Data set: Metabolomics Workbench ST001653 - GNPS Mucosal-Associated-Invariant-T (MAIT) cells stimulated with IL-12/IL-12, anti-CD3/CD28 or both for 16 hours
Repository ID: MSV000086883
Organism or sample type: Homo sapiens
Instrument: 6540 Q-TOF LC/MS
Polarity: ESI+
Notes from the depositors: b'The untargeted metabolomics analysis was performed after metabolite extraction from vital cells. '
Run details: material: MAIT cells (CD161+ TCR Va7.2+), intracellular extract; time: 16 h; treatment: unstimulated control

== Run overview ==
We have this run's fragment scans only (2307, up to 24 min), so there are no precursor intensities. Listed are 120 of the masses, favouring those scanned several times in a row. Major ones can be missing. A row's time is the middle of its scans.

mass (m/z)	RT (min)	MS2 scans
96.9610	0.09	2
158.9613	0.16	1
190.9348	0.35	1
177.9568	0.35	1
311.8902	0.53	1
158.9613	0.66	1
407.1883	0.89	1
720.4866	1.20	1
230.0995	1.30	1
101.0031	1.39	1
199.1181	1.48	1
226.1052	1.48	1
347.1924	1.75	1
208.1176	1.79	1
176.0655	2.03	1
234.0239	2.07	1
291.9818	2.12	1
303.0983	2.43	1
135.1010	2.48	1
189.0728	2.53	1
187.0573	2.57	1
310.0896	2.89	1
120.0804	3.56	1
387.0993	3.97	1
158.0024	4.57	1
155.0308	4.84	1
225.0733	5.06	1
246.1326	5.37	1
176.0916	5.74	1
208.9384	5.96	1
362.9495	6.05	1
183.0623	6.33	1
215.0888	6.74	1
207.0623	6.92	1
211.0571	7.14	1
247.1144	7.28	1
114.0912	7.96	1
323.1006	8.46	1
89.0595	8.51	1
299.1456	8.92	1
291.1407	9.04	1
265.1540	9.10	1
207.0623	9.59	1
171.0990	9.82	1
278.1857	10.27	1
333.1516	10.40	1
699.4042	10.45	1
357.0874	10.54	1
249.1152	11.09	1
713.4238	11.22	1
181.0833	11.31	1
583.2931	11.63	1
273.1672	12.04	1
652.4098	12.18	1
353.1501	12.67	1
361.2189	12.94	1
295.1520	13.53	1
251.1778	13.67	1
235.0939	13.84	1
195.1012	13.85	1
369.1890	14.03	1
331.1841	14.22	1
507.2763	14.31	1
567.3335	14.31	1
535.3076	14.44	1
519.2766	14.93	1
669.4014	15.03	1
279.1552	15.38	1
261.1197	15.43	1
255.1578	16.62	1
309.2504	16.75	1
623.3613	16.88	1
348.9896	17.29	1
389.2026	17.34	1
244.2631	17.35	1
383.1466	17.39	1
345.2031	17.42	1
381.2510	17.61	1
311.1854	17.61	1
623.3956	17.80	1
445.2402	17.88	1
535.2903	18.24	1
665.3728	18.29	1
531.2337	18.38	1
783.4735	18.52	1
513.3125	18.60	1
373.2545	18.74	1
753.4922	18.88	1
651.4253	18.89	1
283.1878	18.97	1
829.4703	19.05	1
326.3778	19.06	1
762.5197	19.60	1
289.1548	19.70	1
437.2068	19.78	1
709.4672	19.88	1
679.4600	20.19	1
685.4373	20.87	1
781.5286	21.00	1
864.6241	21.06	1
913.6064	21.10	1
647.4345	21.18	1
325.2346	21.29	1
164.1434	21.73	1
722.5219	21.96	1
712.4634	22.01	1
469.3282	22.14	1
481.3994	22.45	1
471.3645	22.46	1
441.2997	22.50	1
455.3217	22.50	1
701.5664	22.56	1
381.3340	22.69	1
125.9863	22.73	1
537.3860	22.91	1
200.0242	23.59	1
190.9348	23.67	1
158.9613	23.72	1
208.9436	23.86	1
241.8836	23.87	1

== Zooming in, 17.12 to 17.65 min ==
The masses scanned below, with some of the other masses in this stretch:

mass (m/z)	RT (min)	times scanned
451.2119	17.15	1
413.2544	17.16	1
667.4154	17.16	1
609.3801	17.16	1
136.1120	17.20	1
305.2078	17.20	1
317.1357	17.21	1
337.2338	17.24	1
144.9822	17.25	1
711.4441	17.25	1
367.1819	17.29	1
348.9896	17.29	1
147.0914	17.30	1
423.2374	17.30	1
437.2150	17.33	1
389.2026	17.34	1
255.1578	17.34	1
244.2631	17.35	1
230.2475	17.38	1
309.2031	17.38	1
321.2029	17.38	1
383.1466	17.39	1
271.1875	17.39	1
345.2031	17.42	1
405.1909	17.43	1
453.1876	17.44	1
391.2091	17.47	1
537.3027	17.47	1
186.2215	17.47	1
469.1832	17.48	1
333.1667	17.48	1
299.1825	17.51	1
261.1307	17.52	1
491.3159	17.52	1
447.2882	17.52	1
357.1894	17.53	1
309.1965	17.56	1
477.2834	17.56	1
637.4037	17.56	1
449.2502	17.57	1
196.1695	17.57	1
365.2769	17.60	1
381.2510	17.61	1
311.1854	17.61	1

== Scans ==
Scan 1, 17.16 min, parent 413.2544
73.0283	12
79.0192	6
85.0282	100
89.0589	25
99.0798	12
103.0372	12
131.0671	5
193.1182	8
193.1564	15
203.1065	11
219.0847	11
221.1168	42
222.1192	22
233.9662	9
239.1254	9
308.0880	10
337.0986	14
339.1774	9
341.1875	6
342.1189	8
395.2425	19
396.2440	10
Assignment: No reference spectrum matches. Ranked ion formulas (unconfirmed): C23H33N4O3+ 0.20. Mass differences fit H2O to 395.2425. Small ions: 89.0589 C4H9O2+, 85.0282 C4H5O2+, 73.0283 C3H5O2+.

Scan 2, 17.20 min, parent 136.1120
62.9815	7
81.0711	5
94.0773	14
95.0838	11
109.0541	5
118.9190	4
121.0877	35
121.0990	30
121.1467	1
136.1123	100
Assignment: Composition C9H14N+; not identified further.

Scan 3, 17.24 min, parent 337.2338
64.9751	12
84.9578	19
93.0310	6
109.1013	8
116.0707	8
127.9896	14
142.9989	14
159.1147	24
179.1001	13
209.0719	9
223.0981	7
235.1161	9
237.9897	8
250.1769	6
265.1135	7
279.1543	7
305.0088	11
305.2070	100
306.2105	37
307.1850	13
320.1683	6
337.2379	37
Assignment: Best ion formula, uncertain: C18H34NaO4+.

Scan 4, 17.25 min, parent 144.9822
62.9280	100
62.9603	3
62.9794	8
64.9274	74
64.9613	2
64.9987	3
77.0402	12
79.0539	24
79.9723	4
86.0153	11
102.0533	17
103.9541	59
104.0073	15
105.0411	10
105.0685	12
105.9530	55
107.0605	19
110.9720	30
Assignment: Reads as inorganic or metal-containing ion.

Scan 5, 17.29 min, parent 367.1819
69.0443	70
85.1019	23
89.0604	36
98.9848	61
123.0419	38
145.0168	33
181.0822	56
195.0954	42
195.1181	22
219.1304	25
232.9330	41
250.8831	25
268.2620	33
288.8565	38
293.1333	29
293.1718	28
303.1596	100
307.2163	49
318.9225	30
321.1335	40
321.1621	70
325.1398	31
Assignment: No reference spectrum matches. No confident formula. Small ions: 89.0604 C4H9O2+, 85.1019 C6H13+, 69.0443 C3H5N2+.

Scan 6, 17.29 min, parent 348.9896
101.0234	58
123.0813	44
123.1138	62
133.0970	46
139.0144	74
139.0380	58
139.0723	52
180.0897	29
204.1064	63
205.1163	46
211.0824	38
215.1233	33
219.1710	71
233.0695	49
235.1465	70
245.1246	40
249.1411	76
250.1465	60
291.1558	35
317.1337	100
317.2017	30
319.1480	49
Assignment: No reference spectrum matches. No confident formula. Small ions: 133.0970 C5H13N2O2+, 101.0234 C4H5O3+.

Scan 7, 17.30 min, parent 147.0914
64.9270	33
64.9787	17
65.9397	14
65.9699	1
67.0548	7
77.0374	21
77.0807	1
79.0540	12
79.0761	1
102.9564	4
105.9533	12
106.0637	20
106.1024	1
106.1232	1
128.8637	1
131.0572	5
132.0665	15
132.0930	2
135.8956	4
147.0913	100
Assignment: Best ion formula, uncertain: C9H11N2+.

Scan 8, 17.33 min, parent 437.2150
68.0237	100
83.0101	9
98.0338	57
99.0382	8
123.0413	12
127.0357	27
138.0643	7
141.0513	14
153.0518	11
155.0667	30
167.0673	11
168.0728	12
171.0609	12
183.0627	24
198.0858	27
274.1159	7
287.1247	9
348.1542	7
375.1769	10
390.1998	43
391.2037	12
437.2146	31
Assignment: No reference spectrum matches. Ranked ion formulas (unconfirmed): C21H34NaO8+ 0.09. Small ions: 98.0338 C3H4N3O+, 68.0237 C2H2N3+.

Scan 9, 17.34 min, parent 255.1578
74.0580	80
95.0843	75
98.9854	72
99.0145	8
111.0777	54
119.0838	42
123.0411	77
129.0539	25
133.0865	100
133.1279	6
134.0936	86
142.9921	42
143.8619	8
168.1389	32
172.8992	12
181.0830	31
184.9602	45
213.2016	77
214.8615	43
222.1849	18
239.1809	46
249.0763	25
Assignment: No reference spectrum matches. No confident formula. Small ions: 133.0865 C6H13O3+.

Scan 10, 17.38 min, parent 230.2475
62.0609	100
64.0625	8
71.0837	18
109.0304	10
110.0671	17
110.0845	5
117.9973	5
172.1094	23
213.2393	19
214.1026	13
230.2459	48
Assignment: Best ion formula, uncertain: C14H32NO+.
Peak assignments: m/z 62.0609 C2H8NO+; m/z 230.2459 precursor

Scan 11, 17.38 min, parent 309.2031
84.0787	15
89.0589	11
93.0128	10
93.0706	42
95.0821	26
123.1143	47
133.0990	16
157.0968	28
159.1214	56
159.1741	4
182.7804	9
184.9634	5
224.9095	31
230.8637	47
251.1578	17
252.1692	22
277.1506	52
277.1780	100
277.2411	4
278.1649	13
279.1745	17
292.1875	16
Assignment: Best ion formula, uncertain: C16H30NaO4+.

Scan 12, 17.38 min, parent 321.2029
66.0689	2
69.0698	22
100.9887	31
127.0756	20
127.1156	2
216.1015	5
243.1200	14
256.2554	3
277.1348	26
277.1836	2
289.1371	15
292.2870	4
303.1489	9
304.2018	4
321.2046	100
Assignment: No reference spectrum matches. No confident formula. Small ions: 127.0756 C7H11O2+, 69.0698 C5H9+.

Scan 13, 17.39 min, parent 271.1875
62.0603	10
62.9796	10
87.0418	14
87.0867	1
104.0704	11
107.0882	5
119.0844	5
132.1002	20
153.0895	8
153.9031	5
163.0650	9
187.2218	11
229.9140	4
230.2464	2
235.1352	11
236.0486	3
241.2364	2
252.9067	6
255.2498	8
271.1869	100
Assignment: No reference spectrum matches. No confident formula. Small ions: 62.0603 C2H8NO+.

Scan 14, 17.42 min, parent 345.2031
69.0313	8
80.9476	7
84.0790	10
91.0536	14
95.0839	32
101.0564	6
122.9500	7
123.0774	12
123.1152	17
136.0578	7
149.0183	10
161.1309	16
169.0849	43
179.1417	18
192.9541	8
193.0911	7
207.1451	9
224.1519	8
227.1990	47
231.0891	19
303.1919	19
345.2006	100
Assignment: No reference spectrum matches. No confident formula. Mass differences fit C2H2O to 303.1919. Small ions: 91.0536 C7H7+.

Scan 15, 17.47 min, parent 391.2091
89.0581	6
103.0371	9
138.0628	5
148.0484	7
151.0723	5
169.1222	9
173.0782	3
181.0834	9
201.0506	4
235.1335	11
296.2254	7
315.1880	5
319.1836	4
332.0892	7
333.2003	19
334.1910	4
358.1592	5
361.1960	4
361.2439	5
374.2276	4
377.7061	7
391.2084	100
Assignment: Best ion formula, uncertain: C20H32NaO6+.

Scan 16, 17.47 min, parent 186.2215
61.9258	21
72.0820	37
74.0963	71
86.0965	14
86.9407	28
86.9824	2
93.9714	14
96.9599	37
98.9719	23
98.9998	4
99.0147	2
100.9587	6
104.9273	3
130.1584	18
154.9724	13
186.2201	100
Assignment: Composition C12H28N+; not identified further.

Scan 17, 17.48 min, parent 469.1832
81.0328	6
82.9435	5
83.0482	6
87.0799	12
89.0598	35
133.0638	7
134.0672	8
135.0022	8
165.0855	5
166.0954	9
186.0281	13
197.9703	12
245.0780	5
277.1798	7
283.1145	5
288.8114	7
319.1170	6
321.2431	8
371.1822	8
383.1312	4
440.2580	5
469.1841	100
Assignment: Composition C24H30NaO8+; not identified further.
Peak assignments: m/z 81.0328 C5H5O+; m/z 83.0482 C5H7O+; m/z 87.0799 C5H11O+; m/z 89.0598 C4H9O2+; m/z 133.0638 C9H9O+; m/z 186.0281 C9H7NaO3+•; m/z 245.0780 C12H14NaO4+; m/z 277.1798 C17H25O3+; m/z 283.1145 C12H20NaO6+; m/z 319.1170 C17H19O6+; m/z 371.1822 C20H28NaO5+ (loss of C4H2O3); m/z 469.1841 precursor

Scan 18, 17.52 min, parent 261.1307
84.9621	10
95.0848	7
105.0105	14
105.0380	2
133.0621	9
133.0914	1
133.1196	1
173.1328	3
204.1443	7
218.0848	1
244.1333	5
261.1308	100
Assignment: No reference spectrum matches. No confident formula. Small ions: 173.1328 C13H17+, 95.0848 C7H11+.

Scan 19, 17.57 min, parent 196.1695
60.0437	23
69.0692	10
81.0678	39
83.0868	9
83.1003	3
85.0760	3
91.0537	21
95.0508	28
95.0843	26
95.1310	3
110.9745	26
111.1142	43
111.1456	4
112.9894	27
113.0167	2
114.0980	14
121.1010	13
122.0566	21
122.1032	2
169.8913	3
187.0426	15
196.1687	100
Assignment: Composition C12H22NO+; not identified further. Some main peaks are unassigned, so the spectrum may be mixed.

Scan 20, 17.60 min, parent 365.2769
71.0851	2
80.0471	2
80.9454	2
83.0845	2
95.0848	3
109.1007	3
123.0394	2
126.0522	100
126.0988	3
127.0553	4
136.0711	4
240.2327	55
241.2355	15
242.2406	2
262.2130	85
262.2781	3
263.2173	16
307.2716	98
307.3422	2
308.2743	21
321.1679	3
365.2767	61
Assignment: Lauramidopropyl betaine, CCCCCCCCCCCC(=O)NCCC[N+](C)(C)CC(=O)[O-] or a close isomer (C19H38N2O3, [M+Na]+). Likely class: Carboxylic acids and derivatives.
Peak assignments: m/z 126.0522 C4H9NNaO2+; m/z 240.2327 C15H30NO+; m/z 262.2130 C15H29NNaO+; m/z 307.2716 C17H36N2NaO+ (loss of C2H2O2); m/z 365.2767 precursor

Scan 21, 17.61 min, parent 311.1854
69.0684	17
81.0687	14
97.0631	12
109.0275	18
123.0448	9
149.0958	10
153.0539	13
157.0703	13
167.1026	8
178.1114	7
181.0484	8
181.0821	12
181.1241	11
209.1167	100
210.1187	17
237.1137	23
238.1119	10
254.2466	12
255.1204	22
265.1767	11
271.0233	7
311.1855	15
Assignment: Best ion formula, uncertain: C17H27O5+.

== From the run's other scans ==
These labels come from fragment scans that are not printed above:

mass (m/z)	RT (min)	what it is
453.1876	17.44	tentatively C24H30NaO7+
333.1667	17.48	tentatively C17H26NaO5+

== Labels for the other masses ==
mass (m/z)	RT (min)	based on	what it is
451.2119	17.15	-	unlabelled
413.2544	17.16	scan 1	unlabelled
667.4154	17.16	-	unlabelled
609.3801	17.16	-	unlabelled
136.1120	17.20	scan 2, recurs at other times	probably C9H14N+ (perhaps background, or a peak's tail)
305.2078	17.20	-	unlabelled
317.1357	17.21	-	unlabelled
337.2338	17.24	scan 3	tentatively C18H34NaO4+
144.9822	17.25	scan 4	probably an inorganic or metal-containing ion
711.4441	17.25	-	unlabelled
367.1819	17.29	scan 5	unlabelled
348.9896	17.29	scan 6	unlabelled
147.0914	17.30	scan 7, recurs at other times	tentatively C9H11N2+ (perhaps background, or a peak's tail)
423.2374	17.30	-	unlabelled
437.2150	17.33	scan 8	unlabelled
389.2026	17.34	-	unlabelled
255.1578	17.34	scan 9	unlabelled
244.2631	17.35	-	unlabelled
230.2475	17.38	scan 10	tentatively C14H32NO+
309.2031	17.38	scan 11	tentatively C16H30NaO4+
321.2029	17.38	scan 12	unlabelled
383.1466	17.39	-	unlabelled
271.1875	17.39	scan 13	unlabelled
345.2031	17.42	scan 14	unlabelled
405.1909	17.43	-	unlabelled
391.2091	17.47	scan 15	tentatively C20H32NaO6+
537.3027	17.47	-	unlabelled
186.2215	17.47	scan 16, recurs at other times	probably C12H28N+ (perhaps background, or a peak's tail)
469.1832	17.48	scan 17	C24H30NaO8+
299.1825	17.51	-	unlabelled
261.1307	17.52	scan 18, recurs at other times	unlabelled (perhaps background, or a peak's tail)
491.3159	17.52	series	probably an ethoxylated polymer, in a series 44.026 Da apart in neutral mass
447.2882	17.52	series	probably an ethoxylated polymer, in a series 44.026 Da apart in neutral mass
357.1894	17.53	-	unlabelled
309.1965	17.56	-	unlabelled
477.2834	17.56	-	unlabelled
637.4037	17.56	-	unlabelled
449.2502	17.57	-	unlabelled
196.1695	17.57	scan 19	probably C12H22NO+ (the spectrum may be mixed)
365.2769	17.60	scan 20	Lauramidopropyl betaine or an isomer, C19H38N2O3 [M+Na]+, usually a lab contaminant
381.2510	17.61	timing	probably [M+K]+ of the molecule that gives 365.2769 (Lauramidopropyl betaine or an isomer), usually a lab contaminant
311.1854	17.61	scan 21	tentatively C17H27O5+

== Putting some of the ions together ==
- At 17.60 min, 2 masses probably come from one molecule, Lauramidopropyl betaine or an isomer (C19H38N2O3), usually a lab contaminant: 365.2769 [M+Na]+ and 381.2510 [M+K]+.